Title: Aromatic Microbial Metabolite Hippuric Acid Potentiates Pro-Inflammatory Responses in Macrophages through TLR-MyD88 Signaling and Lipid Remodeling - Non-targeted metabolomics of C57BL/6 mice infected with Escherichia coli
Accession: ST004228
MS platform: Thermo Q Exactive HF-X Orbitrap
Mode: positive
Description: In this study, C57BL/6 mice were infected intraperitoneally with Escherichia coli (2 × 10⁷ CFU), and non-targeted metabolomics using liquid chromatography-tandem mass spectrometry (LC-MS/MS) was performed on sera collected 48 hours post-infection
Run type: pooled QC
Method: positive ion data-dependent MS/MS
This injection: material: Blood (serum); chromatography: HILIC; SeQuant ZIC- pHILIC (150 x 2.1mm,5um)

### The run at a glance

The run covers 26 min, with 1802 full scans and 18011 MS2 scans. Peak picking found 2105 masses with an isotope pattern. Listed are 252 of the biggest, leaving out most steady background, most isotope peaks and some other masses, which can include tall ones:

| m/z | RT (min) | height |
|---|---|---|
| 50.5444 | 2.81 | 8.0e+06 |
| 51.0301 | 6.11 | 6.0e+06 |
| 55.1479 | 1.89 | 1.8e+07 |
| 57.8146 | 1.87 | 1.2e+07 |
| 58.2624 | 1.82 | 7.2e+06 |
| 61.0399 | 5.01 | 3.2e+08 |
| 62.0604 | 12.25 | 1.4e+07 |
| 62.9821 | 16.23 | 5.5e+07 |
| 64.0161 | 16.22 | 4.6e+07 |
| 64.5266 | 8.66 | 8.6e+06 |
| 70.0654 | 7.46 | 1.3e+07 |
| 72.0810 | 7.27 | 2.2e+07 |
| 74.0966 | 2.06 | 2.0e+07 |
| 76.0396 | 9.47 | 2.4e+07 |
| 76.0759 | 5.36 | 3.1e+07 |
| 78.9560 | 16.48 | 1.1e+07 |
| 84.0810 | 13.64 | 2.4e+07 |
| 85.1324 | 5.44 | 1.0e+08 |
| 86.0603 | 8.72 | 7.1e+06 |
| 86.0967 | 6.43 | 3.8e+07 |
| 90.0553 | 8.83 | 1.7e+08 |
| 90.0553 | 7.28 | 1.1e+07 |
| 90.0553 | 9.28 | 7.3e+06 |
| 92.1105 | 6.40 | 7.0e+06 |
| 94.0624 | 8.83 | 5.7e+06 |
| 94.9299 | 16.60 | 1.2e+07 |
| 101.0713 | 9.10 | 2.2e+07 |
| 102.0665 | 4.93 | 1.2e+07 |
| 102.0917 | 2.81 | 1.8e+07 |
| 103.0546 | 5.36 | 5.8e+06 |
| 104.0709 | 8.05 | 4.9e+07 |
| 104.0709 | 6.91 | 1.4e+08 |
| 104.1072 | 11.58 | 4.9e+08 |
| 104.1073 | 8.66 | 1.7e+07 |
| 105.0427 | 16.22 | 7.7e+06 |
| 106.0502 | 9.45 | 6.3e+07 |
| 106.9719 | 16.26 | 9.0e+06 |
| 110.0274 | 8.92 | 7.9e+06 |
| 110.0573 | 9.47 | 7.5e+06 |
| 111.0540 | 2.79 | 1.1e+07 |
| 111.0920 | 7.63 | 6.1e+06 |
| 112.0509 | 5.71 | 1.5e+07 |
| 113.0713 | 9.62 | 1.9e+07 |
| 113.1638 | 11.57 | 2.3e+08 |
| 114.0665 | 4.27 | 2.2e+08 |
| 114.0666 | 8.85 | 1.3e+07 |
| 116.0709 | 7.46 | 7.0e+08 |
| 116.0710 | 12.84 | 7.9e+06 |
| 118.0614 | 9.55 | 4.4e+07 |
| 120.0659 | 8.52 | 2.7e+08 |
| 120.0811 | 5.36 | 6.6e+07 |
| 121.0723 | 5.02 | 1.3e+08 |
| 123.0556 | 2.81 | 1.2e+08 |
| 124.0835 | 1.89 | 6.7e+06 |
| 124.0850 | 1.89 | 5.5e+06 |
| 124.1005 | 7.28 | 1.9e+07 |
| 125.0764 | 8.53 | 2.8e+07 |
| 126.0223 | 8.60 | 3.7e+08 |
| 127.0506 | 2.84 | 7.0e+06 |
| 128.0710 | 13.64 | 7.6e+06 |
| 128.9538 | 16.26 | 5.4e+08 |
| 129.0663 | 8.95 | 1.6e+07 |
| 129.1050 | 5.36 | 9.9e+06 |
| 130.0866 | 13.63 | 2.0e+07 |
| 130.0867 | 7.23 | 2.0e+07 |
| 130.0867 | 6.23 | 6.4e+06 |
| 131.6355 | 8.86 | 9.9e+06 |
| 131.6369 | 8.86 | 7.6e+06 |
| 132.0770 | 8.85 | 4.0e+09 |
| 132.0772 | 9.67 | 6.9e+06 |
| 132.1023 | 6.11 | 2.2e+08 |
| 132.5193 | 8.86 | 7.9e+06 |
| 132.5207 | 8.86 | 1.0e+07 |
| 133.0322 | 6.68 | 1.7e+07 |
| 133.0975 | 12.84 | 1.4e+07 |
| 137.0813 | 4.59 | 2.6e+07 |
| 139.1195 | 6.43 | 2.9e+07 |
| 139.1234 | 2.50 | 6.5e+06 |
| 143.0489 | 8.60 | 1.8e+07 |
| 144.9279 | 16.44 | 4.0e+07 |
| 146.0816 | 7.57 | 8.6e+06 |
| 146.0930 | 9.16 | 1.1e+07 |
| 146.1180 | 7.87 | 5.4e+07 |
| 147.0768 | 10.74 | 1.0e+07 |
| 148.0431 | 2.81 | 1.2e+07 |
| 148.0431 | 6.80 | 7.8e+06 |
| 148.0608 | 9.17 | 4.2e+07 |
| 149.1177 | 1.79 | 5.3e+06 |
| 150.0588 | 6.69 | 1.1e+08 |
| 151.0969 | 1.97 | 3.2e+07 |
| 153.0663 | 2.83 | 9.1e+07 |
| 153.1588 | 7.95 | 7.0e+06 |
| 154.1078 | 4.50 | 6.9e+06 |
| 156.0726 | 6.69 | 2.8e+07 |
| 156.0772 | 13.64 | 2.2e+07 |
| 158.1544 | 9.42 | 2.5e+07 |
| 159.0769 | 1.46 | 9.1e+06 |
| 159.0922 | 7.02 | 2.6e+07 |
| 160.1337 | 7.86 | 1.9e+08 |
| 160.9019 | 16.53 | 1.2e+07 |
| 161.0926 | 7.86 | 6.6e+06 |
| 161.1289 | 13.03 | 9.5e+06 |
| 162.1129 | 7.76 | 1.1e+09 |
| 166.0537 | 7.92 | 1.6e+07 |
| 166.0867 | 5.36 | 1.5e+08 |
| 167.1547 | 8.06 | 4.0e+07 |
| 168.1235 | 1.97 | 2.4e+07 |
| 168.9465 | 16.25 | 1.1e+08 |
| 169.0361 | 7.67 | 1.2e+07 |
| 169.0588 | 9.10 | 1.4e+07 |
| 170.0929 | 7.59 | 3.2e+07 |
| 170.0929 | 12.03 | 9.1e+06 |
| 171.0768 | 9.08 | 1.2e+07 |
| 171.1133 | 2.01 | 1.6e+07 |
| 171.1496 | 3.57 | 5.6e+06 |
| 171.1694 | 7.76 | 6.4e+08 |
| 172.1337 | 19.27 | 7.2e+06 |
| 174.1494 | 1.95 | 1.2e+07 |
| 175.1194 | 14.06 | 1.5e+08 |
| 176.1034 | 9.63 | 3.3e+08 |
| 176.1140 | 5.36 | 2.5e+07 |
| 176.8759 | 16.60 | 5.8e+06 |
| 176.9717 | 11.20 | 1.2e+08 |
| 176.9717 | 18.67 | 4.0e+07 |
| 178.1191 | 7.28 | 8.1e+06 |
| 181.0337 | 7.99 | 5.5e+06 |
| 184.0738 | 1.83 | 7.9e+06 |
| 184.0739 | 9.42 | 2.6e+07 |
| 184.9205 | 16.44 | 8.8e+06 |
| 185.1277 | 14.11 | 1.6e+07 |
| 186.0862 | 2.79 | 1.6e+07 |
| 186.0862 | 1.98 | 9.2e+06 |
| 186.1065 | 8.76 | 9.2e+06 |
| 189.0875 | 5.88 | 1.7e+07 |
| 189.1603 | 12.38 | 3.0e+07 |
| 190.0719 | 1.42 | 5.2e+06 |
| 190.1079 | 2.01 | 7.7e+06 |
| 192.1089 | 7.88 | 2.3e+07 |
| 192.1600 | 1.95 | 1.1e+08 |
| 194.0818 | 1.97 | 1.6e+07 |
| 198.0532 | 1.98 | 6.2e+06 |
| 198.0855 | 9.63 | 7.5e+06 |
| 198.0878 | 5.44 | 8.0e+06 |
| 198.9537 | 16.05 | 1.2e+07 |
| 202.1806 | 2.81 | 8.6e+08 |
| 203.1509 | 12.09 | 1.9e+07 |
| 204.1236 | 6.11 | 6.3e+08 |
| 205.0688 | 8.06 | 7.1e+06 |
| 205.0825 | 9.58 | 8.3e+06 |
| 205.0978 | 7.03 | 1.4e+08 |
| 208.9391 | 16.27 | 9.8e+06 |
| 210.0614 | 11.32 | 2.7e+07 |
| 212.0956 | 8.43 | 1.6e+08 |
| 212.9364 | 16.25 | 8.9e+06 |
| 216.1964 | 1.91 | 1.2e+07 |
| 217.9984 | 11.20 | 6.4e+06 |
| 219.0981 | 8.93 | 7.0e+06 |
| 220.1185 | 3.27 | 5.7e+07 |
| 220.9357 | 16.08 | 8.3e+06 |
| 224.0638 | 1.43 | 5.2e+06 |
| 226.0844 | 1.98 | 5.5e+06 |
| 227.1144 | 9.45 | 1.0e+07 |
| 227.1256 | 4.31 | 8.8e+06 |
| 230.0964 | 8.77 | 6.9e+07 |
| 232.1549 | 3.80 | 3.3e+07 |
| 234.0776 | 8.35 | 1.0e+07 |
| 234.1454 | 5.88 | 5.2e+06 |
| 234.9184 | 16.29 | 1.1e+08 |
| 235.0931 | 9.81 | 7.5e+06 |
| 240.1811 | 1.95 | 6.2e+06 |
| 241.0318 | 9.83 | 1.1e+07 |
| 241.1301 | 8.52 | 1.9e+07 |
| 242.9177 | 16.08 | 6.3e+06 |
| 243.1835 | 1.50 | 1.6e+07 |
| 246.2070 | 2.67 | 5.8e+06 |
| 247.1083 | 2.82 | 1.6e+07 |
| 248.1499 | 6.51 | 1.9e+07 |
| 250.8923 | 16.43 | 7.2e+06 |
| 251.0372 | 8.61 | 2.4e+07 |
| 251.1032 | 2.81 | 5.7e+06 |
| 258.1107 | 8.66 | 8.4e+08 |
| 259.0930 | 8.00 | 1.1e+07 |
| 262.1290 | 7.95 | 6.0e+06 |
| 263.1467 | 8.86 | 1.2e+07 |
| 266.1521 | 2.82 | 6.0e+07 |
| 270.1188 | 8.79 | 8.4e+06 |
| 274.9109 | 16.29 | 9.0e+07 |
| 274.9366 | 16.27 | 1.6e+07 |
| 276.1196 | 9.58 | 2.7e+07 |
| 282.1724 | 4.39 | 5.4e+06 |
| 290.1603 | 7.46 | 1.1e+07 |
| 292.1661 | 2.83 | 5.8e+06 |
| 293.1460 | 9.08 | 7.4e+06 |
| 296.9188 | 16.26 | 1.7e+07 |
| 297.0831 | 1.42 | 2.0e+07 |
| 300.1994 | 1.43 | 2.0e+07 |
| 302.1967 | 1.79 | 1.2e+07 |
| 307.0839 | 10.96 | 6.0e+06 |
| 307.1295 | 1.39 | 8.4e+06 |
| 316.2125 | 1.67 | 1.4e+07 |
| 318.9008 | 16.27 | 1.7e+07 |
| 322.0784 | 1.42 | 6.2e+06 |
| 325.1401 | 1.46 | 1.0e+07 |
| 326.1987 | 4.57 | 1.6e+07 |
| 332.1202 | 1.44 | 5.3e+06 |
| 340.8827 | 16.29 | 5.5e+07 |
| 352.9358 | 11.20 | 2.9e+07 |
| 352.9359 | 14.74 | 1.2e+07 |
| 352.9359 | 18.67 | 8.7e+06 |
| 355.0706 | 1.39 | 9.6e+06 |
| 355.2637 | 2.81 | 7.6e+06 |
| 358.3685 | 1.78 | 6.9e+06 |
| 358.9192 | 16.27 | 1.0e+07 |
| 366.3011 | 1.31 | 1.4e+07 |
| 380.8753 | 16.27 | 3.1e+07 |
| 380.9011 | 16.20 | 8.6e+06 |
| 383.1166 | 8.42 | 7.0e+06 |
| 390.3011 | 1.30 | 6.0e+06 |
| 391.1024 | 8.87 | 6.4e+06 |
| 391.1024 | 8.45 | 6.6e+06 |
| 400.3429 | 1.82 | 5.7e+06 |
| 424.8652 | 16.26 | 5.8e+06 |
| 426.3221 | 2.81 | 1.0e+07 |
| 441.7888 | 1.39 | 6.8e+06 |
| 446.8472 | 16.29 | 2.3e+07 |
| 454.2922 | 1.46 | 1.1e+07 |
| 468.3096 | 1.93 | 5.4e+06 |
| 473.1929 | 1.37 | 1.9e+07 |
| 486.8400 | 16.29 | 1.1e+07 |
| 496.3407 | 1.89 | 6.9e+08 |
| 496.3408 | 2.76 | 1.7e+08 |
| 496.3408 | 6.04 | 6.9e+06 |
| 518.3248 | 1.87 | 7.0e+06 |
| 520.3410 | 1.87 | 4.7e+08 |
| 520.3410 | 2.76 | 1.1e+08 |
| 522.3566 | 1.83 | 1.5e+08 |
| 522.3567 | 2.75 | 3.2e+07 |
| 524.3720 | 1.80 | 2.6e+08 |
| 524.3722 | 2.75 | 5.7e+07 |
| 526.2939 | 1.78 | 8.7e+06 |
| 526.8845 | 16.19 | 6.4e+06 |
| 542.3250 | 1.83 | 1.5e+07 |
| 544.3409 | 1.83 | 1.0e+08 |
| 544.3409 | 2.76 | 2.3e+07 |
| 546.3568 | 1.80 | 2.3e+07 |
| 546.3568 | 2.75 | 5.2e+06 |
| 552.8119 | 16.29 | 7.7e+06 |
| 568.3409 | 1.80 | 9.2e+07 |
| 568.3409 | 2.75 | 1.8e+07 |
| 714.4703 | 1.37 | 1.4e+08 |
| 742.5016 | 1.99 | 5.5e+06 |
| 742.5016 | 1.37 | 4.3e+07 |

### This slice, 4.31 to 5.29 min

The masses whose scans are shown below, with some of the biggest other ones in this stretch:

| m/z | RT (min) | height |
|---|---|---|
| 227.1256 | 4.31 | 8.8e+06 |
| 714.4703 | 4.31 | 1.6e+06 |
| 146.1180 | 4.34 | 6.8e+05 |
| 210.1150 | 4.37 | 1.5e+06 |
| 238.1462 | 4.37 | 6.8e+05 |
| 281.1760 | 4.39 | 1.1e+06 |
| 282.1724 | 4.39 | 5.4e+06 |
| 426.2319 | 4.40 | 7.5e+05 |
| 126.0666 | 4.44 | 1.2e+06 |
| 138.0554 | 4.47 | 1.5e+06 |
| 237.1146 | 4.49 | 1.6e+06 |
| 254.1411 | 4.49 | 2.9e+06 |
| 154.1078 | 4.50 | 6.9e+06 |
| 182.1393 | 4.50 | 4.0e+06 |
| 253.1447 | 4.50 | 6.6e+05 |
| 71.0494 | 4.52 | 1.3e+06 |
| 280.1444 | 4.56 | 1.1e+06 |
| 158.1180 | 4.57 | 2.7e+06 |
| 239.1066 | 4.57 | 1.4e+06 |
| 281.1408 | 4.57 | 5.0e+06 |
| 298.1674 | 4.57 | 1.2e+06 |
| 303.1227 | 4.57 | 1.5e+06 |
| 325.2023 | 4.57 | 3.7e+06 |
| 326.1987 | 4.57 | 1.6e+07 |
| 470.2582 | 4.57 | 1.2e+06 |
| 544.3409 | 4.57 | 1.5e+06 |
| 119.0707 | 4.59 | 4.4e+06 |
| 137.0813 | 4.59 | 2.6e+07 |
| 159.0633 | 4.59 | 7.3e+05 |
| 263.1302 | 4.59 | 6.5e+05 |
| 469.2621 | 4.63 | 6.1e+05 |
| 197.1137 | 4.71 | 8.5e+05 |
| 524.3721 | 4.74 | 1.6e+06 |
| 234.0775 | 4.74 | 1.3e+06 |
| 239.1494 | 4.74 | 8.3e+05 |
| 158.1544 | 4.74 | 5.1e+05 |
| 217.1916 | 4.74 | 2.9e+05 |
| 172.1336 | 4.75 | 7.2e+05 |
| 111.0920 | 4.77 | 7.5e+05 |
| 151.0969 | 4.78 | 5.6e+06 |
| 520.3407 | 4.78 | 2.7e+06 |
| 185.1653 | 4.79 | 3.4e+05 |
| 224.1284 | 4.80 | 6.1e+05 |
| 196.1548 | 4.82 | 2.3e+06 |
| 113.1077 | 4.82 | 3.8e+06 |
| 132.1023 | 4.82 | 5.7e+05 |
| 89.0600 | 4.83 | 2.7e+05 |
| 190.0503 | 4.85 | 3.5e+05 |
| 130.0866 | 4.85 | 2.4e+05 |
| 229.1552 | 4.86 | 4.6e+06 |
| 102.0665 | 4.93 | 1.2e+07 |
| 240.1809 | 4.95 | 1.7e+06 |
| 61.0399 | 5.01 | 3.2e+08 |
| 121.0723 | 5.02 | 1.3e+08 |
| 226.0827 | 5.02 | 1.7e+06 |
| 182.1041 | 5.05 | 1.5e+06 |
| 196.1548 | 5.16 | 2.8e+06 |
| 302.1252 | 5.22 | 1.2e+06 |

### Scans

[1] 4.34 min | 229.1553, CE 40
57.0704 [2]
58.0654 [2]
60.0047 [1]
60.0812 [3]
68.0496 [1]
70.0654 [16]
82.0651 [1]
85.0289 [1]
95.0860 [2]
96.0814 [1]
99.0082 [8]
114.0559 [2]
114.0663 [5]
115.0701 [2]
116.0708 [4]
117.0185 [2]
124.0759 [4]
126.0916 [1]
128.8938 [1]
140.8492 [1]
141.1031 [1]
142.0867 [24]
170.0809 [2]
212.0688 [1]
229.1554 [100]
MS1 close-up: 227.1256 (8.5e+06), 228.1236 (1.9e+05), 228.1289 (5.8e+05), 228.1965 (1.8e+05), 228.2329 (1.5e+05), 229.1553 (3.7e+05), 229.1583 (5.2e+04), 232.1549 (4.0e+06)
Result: [M]+ of C11H21N2O3; best candidate, uncertain: Tmap, CC(C(=O)N1CCCC1C(=O)[O-])[N+](C)(C)C.
Candidates for C11H20N2O3 [M]+, with the chance of each:
  Tmap, CC(C(=O)N1CCCC1C(=O)[O-])[N+](C)(C)C: 0.66
  not listed: 0.34
Assigned peaks:
  57.0704 C4H9+
  58.0654 C3H8N+
  60.0812 C3H10N+
  68.0496 C4H6N+
  70.0654 C4H8N+
  82.0651 C5H8N+
  85.0289 C4H5O2+
  95.0860 C7H11+
  96.0814 C6H10N+
  99.0082 C4H3O3+
  114.0559 C5H8NO2+
  116.0708 C5H10NO2+
  124.0759 C7H10NO+
  126.0916 C7H12NO+
  141.1031 C7H13N2O+
  142.0867 C7H12NO2+
  170.0809 C8H12NO3+
  229.1554 C11H21N2O3+ precursor

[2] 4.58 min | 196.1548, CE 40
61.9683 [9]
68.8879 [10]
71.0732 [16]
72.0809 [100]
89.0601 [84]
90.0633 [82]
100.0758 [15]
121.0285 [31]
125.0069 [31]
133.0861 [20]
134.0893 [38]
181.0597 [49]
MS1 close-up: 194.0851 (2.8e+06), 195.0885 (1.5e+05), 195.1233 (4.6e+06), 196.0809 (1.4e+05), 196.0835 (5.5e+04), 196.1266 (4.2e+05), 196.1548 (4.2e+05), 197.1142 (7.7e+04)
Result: Tentative composition C8H22NO4+. The call may need more than this one scan. The spectrum may be mixed.
Assigned peaks:
  89.0601 C4H9O2+
  133.0861 C6H13O3+

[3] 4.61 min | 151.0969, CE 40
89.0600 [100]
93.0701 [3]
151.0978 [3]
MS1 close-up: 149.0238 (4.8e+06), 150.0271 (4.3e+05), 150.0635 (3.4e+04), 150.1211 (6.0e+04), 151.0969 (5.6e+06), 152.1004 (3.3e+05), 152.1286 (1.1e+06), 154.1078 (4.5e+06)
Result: Composition C6H15O4+; not identified further.
Assigned peaks:
  89.0600 C4H9O2+
  151.0978 C6H15O4+ precursor

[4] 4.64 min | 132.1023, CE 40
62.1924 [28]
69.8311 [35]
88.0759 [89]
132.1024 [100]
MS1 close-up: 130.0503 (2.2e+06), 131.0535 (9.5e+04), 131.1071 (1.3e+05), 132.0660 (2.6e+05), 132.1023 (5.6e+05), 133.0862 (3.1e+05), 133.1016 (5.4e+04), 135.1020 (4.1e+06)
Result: Composition C6H14NO2+; not identified further. This scan alone may not settle the call.
Candidates for C6H14NO2 [M]+, with the chance of each:
  2-hydroxy-4,4-dimethylmorpholin-4-ium, C[N+]1(C)CCOC(O)C1: 0.11
  not listed: 0.89
Assigned peaks:
  88.0759 C4H10NO+
  132.1024 C6H14NO2+ precursor

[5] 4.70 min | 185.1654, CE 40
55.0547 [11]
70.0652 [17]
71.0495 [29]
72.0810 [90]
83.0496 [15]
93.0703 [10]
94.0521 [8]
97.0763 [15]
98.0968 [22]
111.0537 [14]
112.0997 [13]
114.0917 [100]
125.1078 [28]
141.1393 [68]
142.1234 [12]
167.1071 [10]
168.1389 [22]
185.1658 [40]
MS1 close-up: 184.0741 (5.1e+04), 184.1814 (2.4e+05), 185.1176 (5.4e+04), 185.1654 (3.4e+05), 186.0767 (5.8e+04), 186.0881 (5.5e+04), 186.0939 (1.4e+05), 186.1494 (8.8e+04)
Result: Composition C10H21N2O+; not identified further.
Assigned peaks:
  55.0547 C4H7+
  70.0652 C4H8N+
  71.0495 C4H7O+
  72.0810 C4H10N+
  83.0496 C5H7O+
  93.0703 C7H9+
  97.0763 C5H9N2+
  98.0968 C6H12N+
  114.0917 C6H12NO+
  125.1078 C7H13N2+
  141.1393 C8H17N2+
  142.1234 C8H16NO+
  168.1389 C10H18NO+
  185.1658 C10H21N2O+ precursor

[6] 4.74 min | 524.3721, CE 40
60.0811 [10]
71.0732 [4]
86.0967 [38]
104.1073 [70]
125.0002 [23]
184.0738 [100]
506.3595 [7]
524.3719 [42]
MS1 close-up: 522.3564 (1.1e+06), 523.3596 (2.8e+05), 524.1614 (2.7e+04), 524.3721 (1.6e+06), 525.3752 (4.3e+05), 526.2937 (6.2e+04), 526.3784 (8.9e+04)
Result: Lipid: LPC 18:0 (C26H54NO7P, [M+H]+). Branching and the place of the chain on the backbone are not determined.
Assigned peaks:
  60.0811 C3H10N+
  86.0967 C5H12N+
  104.1073 C5H14NO+
  125.0002 C2H6O4P+
  184.0738 C5H15NO4P+
  524.3719 C26H55NO7P+ precursor

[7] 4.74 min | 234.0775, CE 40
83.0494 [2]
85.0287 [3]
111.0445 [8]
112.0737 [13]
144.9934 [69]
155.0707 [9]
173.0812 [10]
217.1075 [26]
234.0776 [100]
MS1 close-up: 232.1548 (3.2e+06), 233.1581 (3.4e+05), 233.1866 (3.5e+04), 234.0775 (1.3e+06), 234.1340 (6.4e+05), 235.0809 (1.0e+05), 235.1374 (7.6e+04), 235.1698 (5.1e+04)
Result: Ion C7H17NNaO4S+, likely [M+Na]+ of C7H17NO4S; structure open.
Candidates for C7H17NO4S [M+Na]+, with the chance of each:
  C[N+](C)(CCO)CCCS(=O)(=O)[O-]: 0.35
  not listed: 0.65
Assigned peaks:
  85.0287 C4H5O2+
  111.0445 C6H7O2+
  112.0737 C4H11NNaO+
  144.9934 C3H6NaO3S+
  234.0776 C7H17NNaO4S+ precursor

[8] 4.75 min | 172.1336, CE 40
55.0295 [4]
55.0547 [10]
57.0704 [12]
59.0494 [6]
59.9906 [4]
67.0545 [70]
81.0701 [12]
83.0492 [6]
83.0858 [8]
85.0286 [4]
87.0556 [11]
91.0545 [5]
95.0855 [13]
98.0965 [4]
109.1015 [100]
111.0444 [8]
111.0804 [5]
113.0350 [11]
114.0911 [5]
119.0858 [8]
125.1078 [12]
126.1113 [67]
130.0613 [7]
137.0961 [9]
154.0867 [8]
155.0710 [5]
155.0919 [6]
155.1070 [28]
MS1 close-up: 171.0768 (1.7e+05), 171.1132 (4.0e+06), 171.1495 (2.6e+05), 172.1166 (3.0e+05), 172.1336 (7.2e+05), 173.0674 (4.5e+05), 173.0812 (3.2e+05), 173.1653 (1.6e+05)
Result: Composition C9H18NO2+; not identified further.
Assigned peaks:
  55.0547 C4H7+
  57.0704 C4H9+
  59.0494 C3H7O+
  67.0545 C5H7+
  81.0701 C6H9+
  83.0492 C5H7O+
  83.0858 C6H11+
  85.0286 C4H5O2+
  91.0545 C7H7+
  95.0855 C7H11+
  109.1015 C8H13+
  111.0804 C7H11O+
  119.0858 C9H11+
  137.0961 C9H13O+
  155.1070 C9H15O2+

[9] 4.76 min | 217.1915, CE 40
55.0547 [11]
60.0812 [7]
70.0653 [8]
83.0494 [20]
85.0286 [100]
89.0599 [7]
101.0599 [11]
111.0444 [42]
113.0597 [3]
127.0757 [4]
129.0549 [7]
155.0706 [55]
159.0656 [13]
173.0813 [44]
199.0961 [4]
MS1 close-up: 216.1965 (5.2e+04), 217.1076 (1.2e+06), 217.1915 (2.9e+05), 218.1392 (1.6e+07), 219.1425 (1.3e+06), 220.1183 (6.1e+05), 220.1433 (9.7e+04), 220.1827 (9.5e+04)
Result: By mass alone: 101.0599 C5H9O2+, 89.0599 C4H9O2+, 70.0653 C4H8N+, 60.0812 C3H10N+, 55.0547 C4H7+. The spectrum may be mixed.

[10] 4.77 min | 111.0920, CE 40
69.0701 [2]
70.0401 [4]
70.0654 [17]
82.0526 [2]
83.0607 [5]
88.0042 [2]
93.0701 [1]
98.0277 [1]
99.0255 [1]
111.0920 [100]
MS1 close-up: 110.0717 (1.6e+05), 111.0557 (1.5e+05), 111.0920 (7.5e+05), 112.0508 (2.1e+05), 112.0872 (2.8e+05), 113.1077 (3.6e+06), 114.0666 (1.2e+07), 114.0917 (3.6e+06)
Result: Composition C6H11N2+; not identified further.
Assigned peaks:
  69.0701 C5H9+
  70.0654 C4H8N+
  83.0607 C4H7N2+
  111.0920 C6H11N2+ precursor

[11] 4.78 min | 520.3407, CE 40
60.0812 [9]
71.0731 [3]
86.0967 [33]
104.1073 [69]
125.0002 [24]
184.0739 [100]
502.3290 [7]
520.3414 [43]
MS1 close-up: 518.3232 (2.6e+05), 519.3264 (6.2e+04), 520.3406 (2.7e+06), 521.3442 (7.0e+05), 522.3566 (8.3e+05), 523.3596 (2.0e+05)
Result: Level 3: LPC 18:2 | C26H50NO7P | [M+H]+.
Assigned peaks:
  60.0812 C3H10N+
  86.0967 C5H12N+
  104.1073 C5H14NO+
  125.0002 C2H6O4P+
  184.0739 C5H15NO4P+
  502.3290 C26H49NO6P+
  520.3414 C26H51NO7P+ precursor

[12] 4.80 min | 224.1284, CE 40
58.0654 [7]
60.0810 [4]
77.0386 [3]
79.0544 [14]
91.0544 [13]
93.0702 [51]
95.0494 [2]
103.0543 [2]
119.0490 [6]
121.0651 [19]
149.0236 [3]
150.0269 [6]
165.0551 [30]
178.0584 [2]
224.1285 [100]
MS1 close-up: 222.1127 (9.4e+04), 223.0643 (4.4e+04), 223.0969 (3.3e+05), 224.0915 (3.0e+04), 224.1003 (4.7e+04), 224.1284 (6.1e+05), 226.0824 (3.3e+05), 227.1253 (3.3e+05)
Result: Composition C12H18NO3+; not identified further.
Candidates for C12H18NO3 [M]+, with the chance of each:
  tyrosine betaine, C[N+](C)(C)C(Cc1ccc(O)cc1)C(=O)O: 0.10
  C[N+](C)(C)CC(OC(=O)O)c1ccccc1 (in silico): 0.05
  not listed: 0.85
Assigned peaks:
  58.0654 C3H8N+
  60.0810 C3H10N+
  77.0386 C6H5+
  79.0544 C6H7+
  91.0544 C7H7+
  93.0702 C7H9+
  103.0543 C8H7+
  119.0490 C8H7O+
  121.0651 C8H9O+
  165.0551 C9H9O3+
  224.1285 C12H18NO3+ precursor

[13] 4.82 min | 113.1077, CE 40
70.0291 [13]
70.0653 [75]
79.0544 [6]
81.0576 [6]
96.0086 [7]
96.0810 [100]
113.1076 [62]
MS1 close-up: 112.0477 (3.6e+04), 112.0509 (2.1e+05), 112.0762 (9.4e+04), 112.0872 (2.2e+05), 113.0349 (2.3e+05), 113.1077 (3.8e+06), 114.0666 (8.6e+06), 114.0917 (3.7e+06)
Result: Composition C6H13N2+; not identified further.
Assigned peaks:
  70.0653 C4H8N+
  96.0810 C6H10N+
  113.1076 C6H13N2+ precursor

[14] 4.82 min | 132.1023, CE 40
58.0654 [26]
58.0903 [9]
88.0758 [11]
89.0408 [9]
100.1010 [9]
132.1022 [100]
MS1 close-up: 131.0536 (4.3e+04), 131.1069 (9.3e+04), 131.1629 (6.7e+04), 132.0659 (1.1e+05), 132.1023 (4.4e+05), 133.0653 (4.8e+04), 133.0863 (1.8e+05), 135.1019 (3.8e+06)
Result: Ion C6H14NO2+, likely [M+H]+ of C6H13NO2; structure open.
Assigned peaks:
  58.0654 C3H8N+
  88.0758 C4H10NO+
  132.1022 C6H14NO2+ precursor

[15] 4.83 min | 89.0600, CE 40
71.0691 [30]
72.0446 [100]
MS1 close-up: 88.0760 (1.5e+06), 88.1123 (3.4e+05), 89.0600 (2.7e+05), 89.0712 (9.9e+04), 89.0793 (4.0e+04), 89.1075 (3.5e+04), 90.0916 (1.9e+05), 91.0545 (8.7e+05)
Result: Tentative composition C4H9O2+. Possibly formed in the source.

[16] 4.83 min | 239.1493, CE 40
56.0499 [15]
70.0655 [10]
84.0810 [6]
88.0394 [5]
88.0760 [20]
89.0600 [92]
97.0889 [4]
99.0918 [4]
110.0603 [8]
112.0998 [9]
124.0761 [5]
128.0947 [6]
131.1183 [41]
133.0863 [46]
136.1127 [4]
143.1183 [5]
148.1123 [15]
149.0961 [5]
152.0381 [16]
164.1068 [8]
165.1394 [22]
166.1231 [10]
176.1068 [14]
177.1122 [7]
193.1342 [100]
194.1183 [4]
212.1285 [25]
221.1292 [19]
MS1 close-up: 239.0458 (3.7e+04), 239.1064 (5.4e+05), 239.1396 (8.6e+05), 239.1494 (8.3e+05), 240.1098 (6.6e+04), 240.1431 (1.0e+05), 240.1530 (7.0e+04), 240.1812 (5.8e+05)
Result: By mass alone: 166.1231 C10H16NO+, 165.1394 C10H17N2+, 143.1183 C7H15N2O+, 133.0863 C6H13O3+, 131.1183 C6H15N2O+, 110.0603 C6H8NO+, 89.0600 C4H9O2+, 88.0760 C4H10NO+, 88.0394 C3H6NO2+, 84.0810 C5H10N+, 70.0655 C4H8N+, 56.0499 C3H6N+. Often a marker: 133.0863 (polyethylene glycol unit), 89.0600 (polyethylene glycol unit); isomers are possible. The spectrum may be mixed.

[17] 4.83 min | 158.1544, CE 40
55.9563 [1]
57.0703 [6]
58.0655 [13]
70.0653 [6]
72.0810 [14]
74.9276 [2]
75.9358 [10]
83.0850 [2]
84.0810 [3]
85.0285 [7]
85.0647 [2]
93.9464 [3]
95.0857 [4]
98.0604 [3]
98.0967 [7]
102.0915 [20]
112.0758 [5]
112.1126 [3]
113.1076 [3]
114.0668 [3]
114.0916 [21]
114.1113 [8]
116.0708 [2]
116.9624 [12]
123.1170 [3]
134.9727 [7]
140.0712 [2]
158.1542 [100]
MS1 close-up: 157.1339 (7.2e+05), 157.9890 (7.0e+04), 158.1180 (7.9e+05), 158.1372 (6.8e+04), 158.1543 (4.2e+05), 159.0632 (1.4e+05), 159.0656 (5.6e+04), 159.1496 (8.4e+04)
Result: Ion C9H20NO+, likely [M+H]+ of C9H19NO; structure open. The spectrum may be mixed.
Assigned peaks:
  57.0703 C4H9+
  58.0655 C3H8N+
  70.0653 C4H8N+
  72.0810 C4H10N+
  83.0850 C6H11+
  84.0810 C5H10N+
  85.0647 C5H9O+
  95.0857 C7H11+
  98.0967 C6H12N+
  102.0915 C5H12NO+
  112.1126 C7H14N+
  114.0916 C6H12NO+
  123.1170 C9H15+
  158.1542 C9H20NO+ precursor

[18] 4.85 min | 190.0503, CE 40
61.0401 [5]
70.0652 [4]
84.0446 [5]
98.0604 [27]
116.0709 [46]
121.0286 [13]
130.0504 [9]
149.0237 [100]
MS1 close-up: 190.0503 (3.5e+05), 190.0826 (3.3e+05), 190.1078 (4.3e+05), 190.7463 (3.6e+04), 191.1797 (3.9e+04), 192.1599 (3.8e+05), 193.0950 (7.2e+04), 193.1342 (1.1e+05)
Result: Tentative composition C10H8NO3+. The spectrum may be mixed.
Assigned peaks:
  121.0286 C7H5O2+
  149.0237 C8H5O3+

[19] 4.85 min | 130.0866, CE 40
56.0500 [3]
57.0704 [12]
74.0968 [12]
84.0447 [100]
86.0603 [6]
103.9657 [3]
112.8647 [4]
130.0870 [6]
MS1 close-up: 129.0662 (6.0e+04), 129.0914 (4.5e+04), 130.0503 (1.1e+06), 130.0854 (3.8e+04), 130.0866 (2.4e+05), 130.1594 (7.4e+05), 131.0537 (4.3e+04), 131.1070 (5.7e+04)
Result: Ion C6H12NO2+, likely [M+H]+ of C6H11NO2; structure open. The spectrum may be mixed.
Candidates for C6H11NO2 [M+H]+, with the chance of each:
  Pipecolic acid, O=C(O)C1CCCCN1: 0.31
  not listed: 0.69
Assigned peaks:
  57.0704 C4H9+
  74.0968 C4H12N+
  84.0447 C4H6NO+
  86.0603 C4H8NO+
  130.0870 C6H12NO2+ precursor

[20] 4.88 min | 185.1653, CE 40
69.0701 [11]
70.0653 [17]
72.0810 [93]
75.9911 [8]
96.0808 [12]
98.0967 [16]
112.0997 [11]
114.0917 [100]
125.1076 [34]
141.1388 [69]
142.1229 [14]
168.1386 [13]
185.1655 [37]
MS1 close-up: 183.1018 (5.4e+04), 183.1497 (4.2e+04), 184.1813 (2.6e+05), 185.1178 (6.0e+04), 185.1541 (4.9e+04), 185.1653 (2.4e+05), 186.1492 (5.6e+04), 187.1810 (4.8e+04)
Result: Composition C10H21N2O+; not identified further.
Assigned peaks:
  69.0701 C5H9+
  70.0653 C4H8N+
  72.0810 C4H10N+
  96.0808 C6H10N+
  98.0967 C6H12N+
  114.0917 C6H12NO+
  125.1076 C7H13N2+
  141.1388 C8H17N2+
  142.1229 C8H16NO+
  168.1386 C10H18NO+
  185.1655 C10H21N2O+ precursor

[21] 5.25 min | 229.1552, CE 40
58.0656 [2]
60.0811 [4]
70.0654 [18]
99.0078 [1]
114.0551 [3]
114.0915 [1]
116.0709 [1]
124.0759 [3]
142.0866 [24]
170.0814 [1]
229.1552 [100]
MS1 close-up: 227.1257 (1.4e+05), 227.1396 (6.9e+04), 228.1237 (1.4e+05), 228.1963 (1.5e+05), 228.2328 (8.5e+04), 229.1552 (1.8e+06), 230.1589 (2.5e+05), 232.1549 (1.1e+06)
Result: [M]+ of C11H21N2O3, probably Tmap, CC(C(=O)N1CCCC1C(=O)[O-])[N+](C)(C)C. Class: Carboxylic acids and derivatives.
Candidates for C11H20N2O3 [M]+, with the chance of each:
  Tmap, CC(C(=O)N1CCCC1C(=O)[O-])[N+](C)(C)C: 0.70
  not listed: 0.30
Assigned peaks:
  58.0656 C3H8N+
  60.0811 C3H10N+ protonated trimethylamine
  70.0654 C4H8N+ pyrrolinium (proline/pyrrolidine immonium)
  99.0078 C4H3O3+
  114.0551 C5H8NO2+
  114.0915 C6H12NO+
  124.0759 C7H10NO+
  142.0866 C7H12NO2+
  170.0814 C8H12NO3+
  229.1552 C11H21N2O3+ precursor

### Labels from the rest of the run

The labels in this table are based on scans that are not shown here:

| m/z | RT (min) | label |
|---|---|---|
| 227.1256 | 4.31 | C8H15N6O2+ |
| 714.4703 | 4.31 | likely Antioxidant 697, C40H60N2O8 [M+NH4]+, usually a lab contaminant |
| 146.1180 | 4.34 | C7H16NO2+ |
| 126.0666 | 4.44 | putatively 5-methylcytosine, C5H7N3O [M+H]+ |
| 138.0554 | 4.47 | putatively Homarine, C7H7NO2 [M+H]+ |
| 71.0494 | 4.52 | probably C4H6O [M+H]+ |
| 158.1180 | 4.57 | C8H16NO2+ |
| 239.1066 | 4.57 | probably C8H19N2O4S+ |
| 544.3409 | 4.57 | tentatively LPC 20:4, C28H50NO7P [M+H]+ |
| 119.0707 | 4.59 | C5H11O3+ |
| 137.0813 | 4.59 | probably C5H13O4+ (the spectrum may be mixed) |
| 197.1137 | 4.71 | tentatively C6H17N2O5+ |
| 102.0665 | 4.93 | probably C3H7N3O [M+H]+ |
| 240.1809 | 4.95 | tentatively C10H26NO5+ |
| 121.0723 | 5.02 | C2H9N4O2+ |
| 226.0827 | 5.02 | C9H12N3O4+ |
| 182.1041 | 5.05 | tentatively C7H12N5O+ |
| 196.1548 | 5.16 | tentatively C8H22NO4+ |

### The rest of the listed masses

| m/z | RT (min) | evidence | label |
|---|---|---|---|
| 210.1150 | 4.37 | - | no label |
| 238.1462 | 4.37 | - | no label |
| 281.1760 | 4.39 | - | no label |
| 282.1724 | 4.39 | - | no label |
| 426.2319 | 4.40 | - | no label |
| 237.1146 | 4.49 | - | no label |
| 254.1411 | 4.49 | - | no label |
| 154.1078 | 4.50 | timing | probably [M+NH4]+ of the molecule that gives 137.0813 (C5H12O4) |
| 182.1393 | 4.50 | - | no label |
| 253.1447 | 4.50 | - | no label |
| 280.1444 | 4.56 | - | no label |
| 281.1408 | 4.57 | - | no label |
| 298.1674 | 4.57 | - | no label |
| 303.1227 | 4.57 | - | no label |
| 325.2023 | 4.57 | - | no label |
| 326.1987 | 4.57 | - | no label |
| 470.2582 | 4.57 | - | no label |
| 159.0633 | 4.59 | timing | probably [M+Na]+ of the molecule that gives 137.0813 (C5H12O4) |
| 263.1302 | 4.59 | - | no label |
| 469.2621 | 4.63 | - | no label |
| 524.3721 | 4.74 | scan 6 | LPC 18:0, C26H54NO7P [M+H]+ |
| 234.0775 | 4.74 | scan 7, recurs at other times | probably C7H17NO4S [M+Na]+ (perhaps background, or a peak's tail) |
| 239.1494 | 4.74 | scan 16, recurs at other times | no label (perhaps background, or a peak's tail) |
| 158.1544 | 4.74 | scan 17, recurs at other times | probably C9H19NO [M+H]+ (the spectrum may be mixed) (perhaps background, or a peak's tail) |
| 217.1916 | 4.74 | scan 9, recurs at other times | no label (perhaps background, or a peak's tail) |
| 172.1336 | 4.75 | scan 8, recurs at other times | C9H18NO2+ (perhaps background, or a peak's tail) |
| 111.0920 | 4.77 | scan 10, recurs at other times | C6H11N2+ (perhaps background, or a peak's tail) |
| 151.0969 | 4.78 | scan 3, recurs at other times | C6H15O4+ (perhaps background, or a peak's tail) |
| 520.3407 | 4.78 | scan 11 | LPC 18:2, C26H50NO7P [M+H]+ |
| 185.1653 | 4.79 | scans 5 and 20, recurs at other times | C10H21N2O+ (perhaps background, or a peak's tail) |
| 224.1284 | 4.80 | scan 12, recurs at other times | C12H18NO3+ (perhaps background, or a peak's tail) |
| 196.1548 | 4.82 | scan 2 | tentatively C8H22NO4+ (the spectrum may be mixed) |
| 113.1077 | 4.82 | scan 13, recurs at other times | C6H13N2+ (perhaps background, or a peak's tail) |
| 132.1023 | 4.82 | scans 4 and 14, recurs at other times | probably C6H13NO2 [M+H]+ (perhaps background, or a peak's tail) |
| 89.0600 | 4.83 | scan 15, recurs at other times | tentatively C4H9O2+ (perhaps background, or a peak's tail) |
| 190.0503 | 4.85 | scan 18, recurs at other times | tentatively C10H8NO3+ (the spectrum may be mixed) (perhaps background, or a peak's tail) |
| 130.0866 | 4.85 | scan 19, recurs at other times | probably C6H11NO2 [M+H]+ (the spectrum may be mixed) (perhaps background, or a peak's tail) |
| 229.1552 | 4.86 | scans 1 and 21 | likely Tmap, C11H21N2O3 [M]+ |
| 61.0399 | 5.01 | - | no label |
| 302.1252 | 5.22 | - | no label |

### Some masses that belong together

- At 4.59 min, 3 masses probably come from one molecule, C5H12O4: 137.0813 [M+H]+, 159.0633 [M+Na]+ and 154.1078 [M+NH4]+.